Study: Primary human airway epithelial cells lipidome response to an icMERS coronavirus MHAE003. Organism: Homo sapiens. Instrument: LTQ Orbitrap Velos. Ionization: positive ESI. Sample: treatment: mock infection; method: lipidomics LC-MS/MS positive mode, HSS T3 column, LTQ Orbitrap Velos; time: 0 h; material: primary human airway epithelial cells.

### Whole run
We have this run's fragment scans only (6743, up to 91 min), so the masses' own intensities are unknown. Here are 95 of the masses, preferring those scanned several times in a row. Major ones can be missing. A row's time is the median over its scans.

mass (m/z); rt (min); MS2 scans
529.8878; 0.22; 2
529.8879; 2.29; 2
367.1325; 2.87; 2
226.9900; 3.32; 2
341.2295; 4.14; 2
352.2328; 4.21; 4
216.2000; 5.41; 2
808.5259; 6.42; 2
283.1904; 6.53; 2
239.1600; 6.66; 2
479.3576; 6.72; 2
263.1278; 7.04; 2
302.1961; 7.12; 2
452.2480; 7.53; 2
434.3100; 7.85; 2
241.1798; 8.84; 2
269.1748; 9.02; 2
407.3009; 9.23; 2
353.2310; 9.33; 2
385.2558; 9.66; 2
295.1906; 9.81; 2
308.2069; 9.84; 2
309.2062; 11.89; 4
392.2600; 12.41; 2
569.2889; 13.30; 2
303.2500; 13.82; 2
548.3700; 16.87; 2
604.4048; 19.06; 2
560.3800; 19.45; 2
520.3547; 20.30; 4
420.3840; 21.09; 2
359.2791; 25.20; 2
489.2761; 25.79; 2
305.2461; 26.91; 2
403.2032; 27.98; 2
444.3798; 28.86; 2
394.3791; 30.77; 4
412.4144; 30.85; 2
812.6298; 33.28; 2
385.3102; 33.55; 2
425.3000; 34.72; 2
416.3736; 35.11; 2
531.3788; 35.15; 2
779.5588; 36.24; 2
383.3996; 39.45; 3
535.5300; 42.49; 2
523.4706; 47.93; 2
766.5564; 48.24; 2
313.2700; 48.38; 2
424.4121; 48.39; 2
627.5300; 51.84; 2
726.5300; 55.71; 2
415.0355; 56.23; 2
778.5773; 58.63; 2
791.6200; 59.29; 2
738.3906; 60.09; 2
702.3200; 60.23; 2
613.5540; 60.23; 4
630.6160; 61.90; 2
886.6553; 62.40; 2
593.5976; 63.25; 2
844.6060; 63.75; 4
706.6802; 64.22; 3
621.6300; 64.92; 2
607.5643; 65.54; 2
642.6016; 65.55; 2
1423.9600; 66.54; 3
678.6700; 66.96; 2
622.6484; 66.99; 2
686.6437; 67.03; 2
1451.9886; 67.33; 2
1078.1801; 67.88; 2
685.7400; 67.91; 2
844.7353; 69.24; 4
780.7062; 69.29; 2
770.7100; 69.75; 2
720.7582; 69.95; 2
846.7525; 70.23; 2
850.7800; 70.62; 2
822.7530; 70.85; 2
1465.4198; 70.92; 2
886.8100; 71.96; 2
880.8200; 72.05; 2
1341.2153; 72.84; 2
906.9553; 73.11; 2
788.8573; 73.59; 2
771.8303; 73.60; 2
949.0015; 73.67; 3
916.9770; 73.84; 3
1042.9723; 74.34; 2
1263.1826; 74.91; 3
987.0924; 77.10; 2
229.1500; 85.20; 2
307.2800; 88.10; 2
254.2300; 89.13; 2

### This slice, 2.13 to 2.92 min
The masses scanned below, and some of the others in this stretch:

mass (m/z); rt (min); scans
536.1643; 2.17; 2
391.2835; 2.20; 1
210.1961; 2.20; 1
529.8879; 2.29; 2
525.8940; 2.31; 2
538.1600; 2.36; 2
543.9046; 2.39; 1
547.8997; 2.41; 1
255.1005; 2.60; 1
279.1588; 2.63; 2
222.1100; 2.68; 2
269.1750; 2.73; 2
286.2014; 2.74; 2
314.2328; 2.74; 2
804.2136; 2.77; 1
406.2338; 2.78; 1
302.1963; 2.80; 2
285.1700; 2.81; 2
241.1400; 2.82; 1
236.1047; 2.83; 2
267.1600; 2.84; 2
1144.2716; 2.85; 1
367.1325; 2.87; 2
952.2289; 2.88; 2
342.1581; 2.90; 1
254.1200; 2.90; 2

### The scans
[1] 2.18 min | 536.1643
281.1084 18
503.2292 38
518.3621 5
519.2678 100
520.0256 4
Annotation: Likely siloxane background ion. This scan alone may not settle the call.

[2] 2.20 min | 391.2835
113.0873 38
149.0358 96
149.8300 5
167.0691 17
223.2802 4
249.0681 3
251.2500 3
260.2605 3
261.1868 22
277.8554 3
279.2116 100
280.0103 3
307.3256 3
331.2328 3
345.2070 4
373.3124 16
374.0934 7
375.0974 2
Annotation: Best ion formula, uncertain: C24H39O4+. Some main peaks are unassigned, so the spectrum may be mixed.

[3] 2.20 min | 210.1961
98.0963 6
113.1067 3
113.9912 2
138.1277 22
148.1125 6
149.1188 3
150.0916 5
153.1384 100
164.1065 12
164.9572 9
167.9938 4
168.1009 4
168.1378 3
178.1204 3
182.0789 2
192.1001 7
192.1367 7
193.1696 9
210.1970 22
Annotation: Best ion formula, uncertain: C12H24N3+. The call may need more than this one scan.
Peak formulas, by exact mass: 210.1970: precursor; 193.1696: C12H21N2+ (loss of NH3); 153.1384: C9H17N2+ (loss of C3H7N); 138.1277: C9H16N+ (loss of C3H8N2); 98.0963: C6H12N+ (loss of C6H12N2)

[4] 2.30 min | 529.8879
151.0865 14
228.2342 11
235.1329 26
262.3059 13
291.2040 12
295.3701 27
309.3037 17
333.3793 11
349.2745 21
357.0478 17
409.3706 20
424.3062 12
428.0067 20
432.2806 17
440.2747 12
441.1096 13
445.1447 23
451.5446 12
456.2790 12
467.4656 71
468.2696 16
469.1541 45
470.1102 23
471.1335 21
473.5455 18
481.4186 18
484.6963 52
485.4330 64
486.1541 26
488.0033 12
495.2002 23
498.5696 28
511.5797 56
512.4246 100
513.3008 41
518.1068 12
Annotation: Likely inorganic or metal-containing ion. This scan alone may not settle the call.

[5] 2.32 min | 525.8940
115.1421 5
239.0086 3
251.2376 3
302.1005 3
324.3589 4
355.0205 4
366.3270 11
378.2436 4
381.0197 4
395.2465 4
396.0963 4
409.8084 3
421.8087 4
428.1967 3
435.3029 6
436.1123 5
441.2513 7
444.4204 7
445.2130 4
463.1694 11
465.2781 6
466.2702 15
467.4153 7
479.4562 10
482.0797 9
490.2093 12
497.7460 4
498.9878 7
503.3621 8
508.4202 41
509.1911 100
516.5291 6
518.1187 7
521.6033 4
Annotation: Likely inorganic or metal-containing ion. This scan alone may not settle the call.

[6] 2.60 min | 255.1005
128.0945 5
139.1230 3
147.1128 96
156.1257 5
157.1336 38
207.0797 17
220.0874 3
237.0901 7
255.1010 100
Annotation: Likely formula C8H18N2O5S ([M+H]+, ion C8H19N2O5S+).
Peak formulas, by exact mass: 255.1010: precursor; 237.0901: C8H17N2O4S+ (loss of H2O); 207.0797: C7H15N2O3S+ (loss of CH4O2); 157.1336: C8H17N2O+ (loss of H2O4S); 147.1128: C6H15N2O2+ (loss of C2H4O3S)
Candidates for C8H18N2O5S [M+H]+, with the chance of each: O=S(=O)(O)CC[N+]1([O-])CCN(CCO)CC1 (in silico) (0.21); not listed (0.79)

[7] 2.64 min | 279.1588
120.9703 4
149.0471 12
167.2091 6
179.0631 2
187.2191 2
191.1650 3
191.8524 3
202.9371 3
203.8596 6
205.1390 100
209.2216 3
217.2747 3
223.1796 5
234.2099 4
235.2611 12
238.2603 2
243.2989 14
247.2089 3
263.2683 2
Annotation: Ion formula C16H23O4+; adduct and structure open. This scan alone may not settle the call. Some main peaks are unassigned, so the spectrum may be mixed.

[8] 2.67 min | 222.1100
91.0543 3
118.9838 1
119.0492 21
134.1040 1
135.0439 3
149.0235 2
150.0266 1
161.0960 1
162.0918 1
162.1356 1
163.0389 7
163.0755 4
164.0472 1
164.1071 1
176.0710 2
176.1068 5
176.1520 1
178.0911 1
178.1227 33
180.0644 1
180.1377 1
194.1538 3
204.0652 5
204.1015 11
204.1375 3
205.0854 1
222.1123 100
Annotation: Likely formula C12H15NO3 ([M+H]+, ion C12H16NO3+).
Peak formulas, by exact mass: 222.1123: precursor; 204.1015: C12H14NO2+ (loss of H2O); 178.1227: C11H16NO+ (loss of CO2); 176.1068: C11H14NO+ (loss of CH2O2); 176.0710: C10H10NO2+ (loss of C2H6O); 163.0755: C10H11O2+ (loss of C2H5NO); 163.0389: C9H7O3+ (loss of C3H9N); 149.0235: C8H5O3+ (loss of C4H11N); 135.0439: C8H7O2+ (loss of C4H9NO); 119.0492: C8H7O+ (loss of C4H9NO2); 91.0543: C7H7+ (loss of C5H9NO3)

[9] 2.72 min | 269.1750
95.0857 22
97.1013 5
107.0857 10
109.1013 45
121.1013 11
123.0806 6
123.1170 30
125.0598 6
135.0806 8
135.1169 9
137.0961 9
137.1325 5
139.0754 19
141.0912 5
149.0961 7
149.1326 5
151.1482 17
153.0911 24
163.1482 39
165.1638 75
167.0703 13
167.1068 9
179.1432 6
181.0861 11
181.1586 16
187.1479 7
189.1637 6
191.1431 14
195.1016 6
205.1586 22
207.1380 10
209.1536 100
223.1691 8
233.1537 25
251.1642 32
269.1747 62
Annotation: Ion formula C15H25O4+; adduct and structure open.
Peak formulas, by exact mass: 269.1747: precursor; 251.1642: C15H23O3+ (loss of H2O); 233.1537: C15H21O2+ (loss of 2 H2O); 223.1691: C14H23O2+ (loss of CH2O2); 209.1536: C13H21O2+ (loss of C2H4O2); 207.1380: C13H19O2+ (loss of C2H6O2); 205.1586: C14H21O+ (loss of CH2O2 + H2O); 195.1016: C11H15O3+ (loss of C4H10O); 191.1431: C13H19O+ (loss of C2H6O3); 189.1637: C14H21+ (loss of CH4O4); 187.1479: C14H19+; 181.1586: C12H21O+ (loss of C3H4O3); 181.0861: C10H13O3+ (loss of C5H12O); 179.1432: C12H19O+ (loss of C3H6O3); 167.1068: C10H15O2+ (loss of C5H10O2); 167.0703: C9H11O3+ (loss of C6H14O); 165.1638: C12H21+ (loss of C3H4O4); 163.1482: C12H19+ (loss of C3H6O4); 153.0911: C9H13O2+ (loss of C6H12O2); 151.1482: C11H19+ (loss of C4H6O4); 149.1326: C11H17+ (loss of C4H8O4); 149.0961: C10H13O+ (loss of C5H12O3); 141.0912: C8H13O2+ (loss of C7H12O2); 139.0754: C8H11O2+ (loss of C7H14O2); 137.1325: C10H17+ (loss of C5H8O4); 137.0961: C9H13O+ (loss of C6H12O3); 135.1169: C10H15+ (loss of C5H10O4); 135.0806: C9H11O+ (loss of C6H14O3); 125.0598: C7H9O2+ (loss of C8H16O2); 123.1170: C9H15+ (loss of C6H10O4); 123.0806: C8H11O+ (loss of C7H14O3); 121.1013: C9H13+ (loss of C6H12O4); 109.1013: C8H13+ (loss of C7H12O4); 107.0857: C8H11+ (loss of C7H14O4); 97.1013: C7H13+ (loss of C8H12O4); 95.0857: C7H11+ (loss of C8H14O4)

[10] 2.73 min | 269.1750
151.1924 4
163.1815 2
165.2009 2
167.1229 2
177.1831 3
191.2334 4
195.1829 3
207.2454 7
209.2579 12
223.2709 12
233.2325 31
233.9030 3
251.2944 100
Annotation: Ion formula C15H25O4+; adduct and structure open. This scan alone may not settle the call. Some main peaks are unassigned, so the spectrum may be mixed.

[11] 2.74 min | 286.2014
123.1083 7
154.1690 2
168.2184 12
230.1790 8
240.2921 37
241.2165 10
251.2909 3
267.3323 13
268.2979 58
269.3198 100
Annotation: Ion formula C15H28NO4+; adduct and structure open. This scan alone may not settle the call. Some main peaks are unassigned, so the spectrum may be mixed.

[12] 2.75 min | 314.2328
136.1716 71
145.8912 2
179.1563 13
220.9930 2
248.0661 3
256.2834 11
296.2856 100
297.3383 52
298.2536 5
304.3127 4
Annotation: Best ion formula, uncertain: C17H32NO4+. This scan alone may not settle the call. Some main peaks are unassigned, so the spectrum may be mixed.

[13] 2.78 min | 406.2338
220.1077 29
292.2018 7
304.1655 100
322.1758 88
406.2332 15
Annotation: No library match. Tentative formulas, best first: C21H32N3O5+ 0.36.

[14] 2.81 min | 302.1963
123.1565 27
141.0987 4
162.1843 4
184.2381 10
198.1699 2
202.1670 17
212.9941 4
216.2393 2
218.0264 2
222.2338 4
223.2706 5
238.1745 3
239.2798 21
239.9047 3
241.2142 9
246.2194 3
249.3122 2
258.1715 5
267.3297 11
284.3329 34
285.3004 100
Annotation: Best ion formula, uncertain: C15H28NO5+. This scan alone may not settle the call. Some main peaks are unassigned, so the spectrum may be mixed.

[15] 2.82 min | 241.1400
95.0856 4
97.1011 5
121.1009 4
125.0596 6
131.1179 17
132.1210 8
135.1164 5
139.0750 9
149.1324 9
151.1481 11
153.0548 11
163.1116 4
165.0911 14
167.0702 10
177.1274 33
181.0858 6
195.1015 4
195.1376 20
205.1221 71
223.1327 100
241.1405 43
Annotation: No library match. Formula: undetermined. Low-mass fragments fit 97.1011 C7H13+.

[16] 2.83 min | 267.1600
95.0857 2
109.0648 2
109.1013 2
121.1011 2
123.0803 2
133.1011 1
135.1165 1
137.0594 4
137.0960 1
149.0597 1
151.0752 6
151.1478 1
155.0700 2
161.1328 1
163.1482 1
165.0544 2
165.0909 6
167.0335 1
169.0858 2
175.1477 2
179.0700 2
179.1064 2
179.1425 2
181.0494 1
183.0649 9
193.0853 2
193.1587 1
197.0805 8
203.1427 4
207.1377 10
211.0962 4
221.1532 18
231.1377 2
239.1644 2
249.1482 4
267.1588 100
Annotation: Best ion formula, uncertain: C15H23O4+.
Peak formulas, by exact mass: 267.1588: precursor; 249.1482: C15H21O3+ (loss of H2O); 239.1644: C14H23O3+ (loss of CO); 231.1377: C15H19O2+ (loss of 2 H2O); 221.1532: C14H21O2+ (loss of CH2O2); 211.0962: C11H15O4+ (loss of C4H8); 207.1377: C13H19O2+ (loss of C2H4O2); 203.1427: C14H19O+ (loss of CH2O2 + H2O); 197.0805: C10H13O4+ (loss of C5H10); 193.1587: C13H21O+ (loss of C2H2O3); 193.0853: C11H13O3+ (loss of C4H10O); 183.0649: C9H11O4+ (loss of C6H12); 181.0494: C9H9O4+ (loss of C6H14); 179.1425: C12H19O+ (loss of C3H4O3); 179.1064: C11H15O2+ (loss of C4H8O2); 179.0700: C10H11O3+ (loss of C5H12O); 175.1477: C13H19+ (loss of C2H4O4); 169.0858: C9H13O3+ (loss of C6H10O); 167.0335: C8H7O4+ (loss of C7H16); 165.0909: C10H13O2+ (loss of C5H10O2); 165.0544: C9H9O3+ (loss of C6H14O); 163.1482: C12H19+ (loss of C3H4O4); 161.1328: C12H17+ (loss of C3H6O4); 155.0700: C8H11O3+ (loss of C7H12O); 151.1478: C11H19+ (loss of C4H4O4); 151.0752: C9H11O2+ (loss of C6H12O2); 149.0597: C9H9O2+ (loss of C6H14O2); 137.0960: C9H13O+ (loss of C6H10O3); 137.0594: C8H9O2+ (loss of C7H14O2); 135.1165: C10H15+ (loss of C5H8O4); 133.1011: C10H13+ (loss of C5H10O4); 123.0803: C8H11O+ (loss of C7H12O3); 121.1011: C9H13+ (loss of C6H10O4); 109.1013: C8H13+ (loss of C7H10O4); 109.0648: C7H9O+ (loss of C8H14O3); 95.0857: C7H11+ (loss of C8H12O4)

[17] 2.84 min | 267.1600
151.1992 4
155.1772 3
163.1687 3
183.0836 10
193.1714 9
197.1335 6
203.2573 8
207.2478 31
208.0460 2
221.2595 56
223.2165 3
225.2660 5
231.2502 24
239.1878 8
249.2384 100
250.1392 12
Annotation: Best ion formula, uncertain: C15H23O4+. This scan alone may not settle the call. Some main peaks are unassigned, so the spectrum may be mixed.

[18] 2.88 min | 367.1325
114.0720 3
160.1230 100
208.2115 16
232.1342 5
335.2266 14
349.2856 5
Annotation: Ion formula C17H23N2O5S+; adduct and structure open. This scan alone may not settle the call. Some main peaks are unassigned, so the spectrum may be mixed.

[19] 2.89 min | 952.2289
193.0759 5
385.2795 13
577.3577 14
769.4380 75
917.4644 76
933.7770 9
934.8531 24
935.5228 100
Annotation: Best ion formula, uncertain: C48H42NO20+. This scan alone may not settle the call. Some main peaks are unassigned, so the spectrum may be mixed.

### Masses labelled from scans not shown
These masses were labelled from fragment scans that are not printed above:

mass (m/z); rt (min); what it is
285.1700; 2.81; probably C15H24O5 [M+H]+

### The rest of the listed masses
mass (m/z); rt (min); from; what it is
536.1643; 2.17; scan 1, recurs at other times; probably a siloxane background ion (perhaps background, or a peak's tail)
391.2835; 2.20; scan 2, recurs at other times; tentatively C24H39O4+ (the spectrum may be mixed) (perhaps background, or a peak's tail)
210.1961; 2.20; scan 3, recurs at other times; tentatively C12H24N3+ (perhaps background, or a peak's tail)
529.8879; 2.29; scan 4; probably an inorganic or metal-containing ion
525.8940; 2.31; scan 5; probably an inorganic or metal-containing ion
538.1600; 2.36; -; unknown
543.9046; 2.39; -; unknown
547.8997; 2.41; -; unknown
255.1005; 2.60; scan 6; probably C8H18N2O5S [M+H]+
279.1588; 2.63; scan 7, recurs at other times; probably C16H23O4+ (the spectrum may be mixed) (perhaps background, or a peak's tail)
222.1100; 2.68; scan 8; probably C12H15NO3 [M+H]+
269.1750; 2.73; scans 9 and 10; C15H25O4+
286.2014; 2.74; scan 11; probably C15H28NO4+ (the spectrum may be mixed)
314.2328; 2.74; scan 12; tentatively C17H32NO4+ (the spectrum may be mixed)
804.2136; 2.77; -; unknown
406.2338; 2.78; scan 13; unknown
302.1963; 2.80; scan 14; tentatively C15H28NO5+ (the spectrum may be mixed)
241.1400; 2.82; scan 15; unknown
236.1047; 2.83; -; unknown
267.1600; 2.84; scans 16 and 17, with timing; probably [M+H-H2O]+ of the molecule that gives 285.1700 (C15H24O5)
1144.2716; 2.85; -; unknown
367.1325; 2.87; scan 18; probably C17H23N2O5S+ (the spectrum may be mixed)
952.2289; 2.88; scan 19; tentatively C48H42NO20+ (the spectrum may be mixed)
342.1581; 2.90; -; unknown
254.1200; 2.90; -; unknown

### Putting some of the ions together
- At 2.81 min, 2 masses probably come from one molecule, C15H24O5: 285.1700 [M+H]+ and 267.1600 [M+H-H2O]+.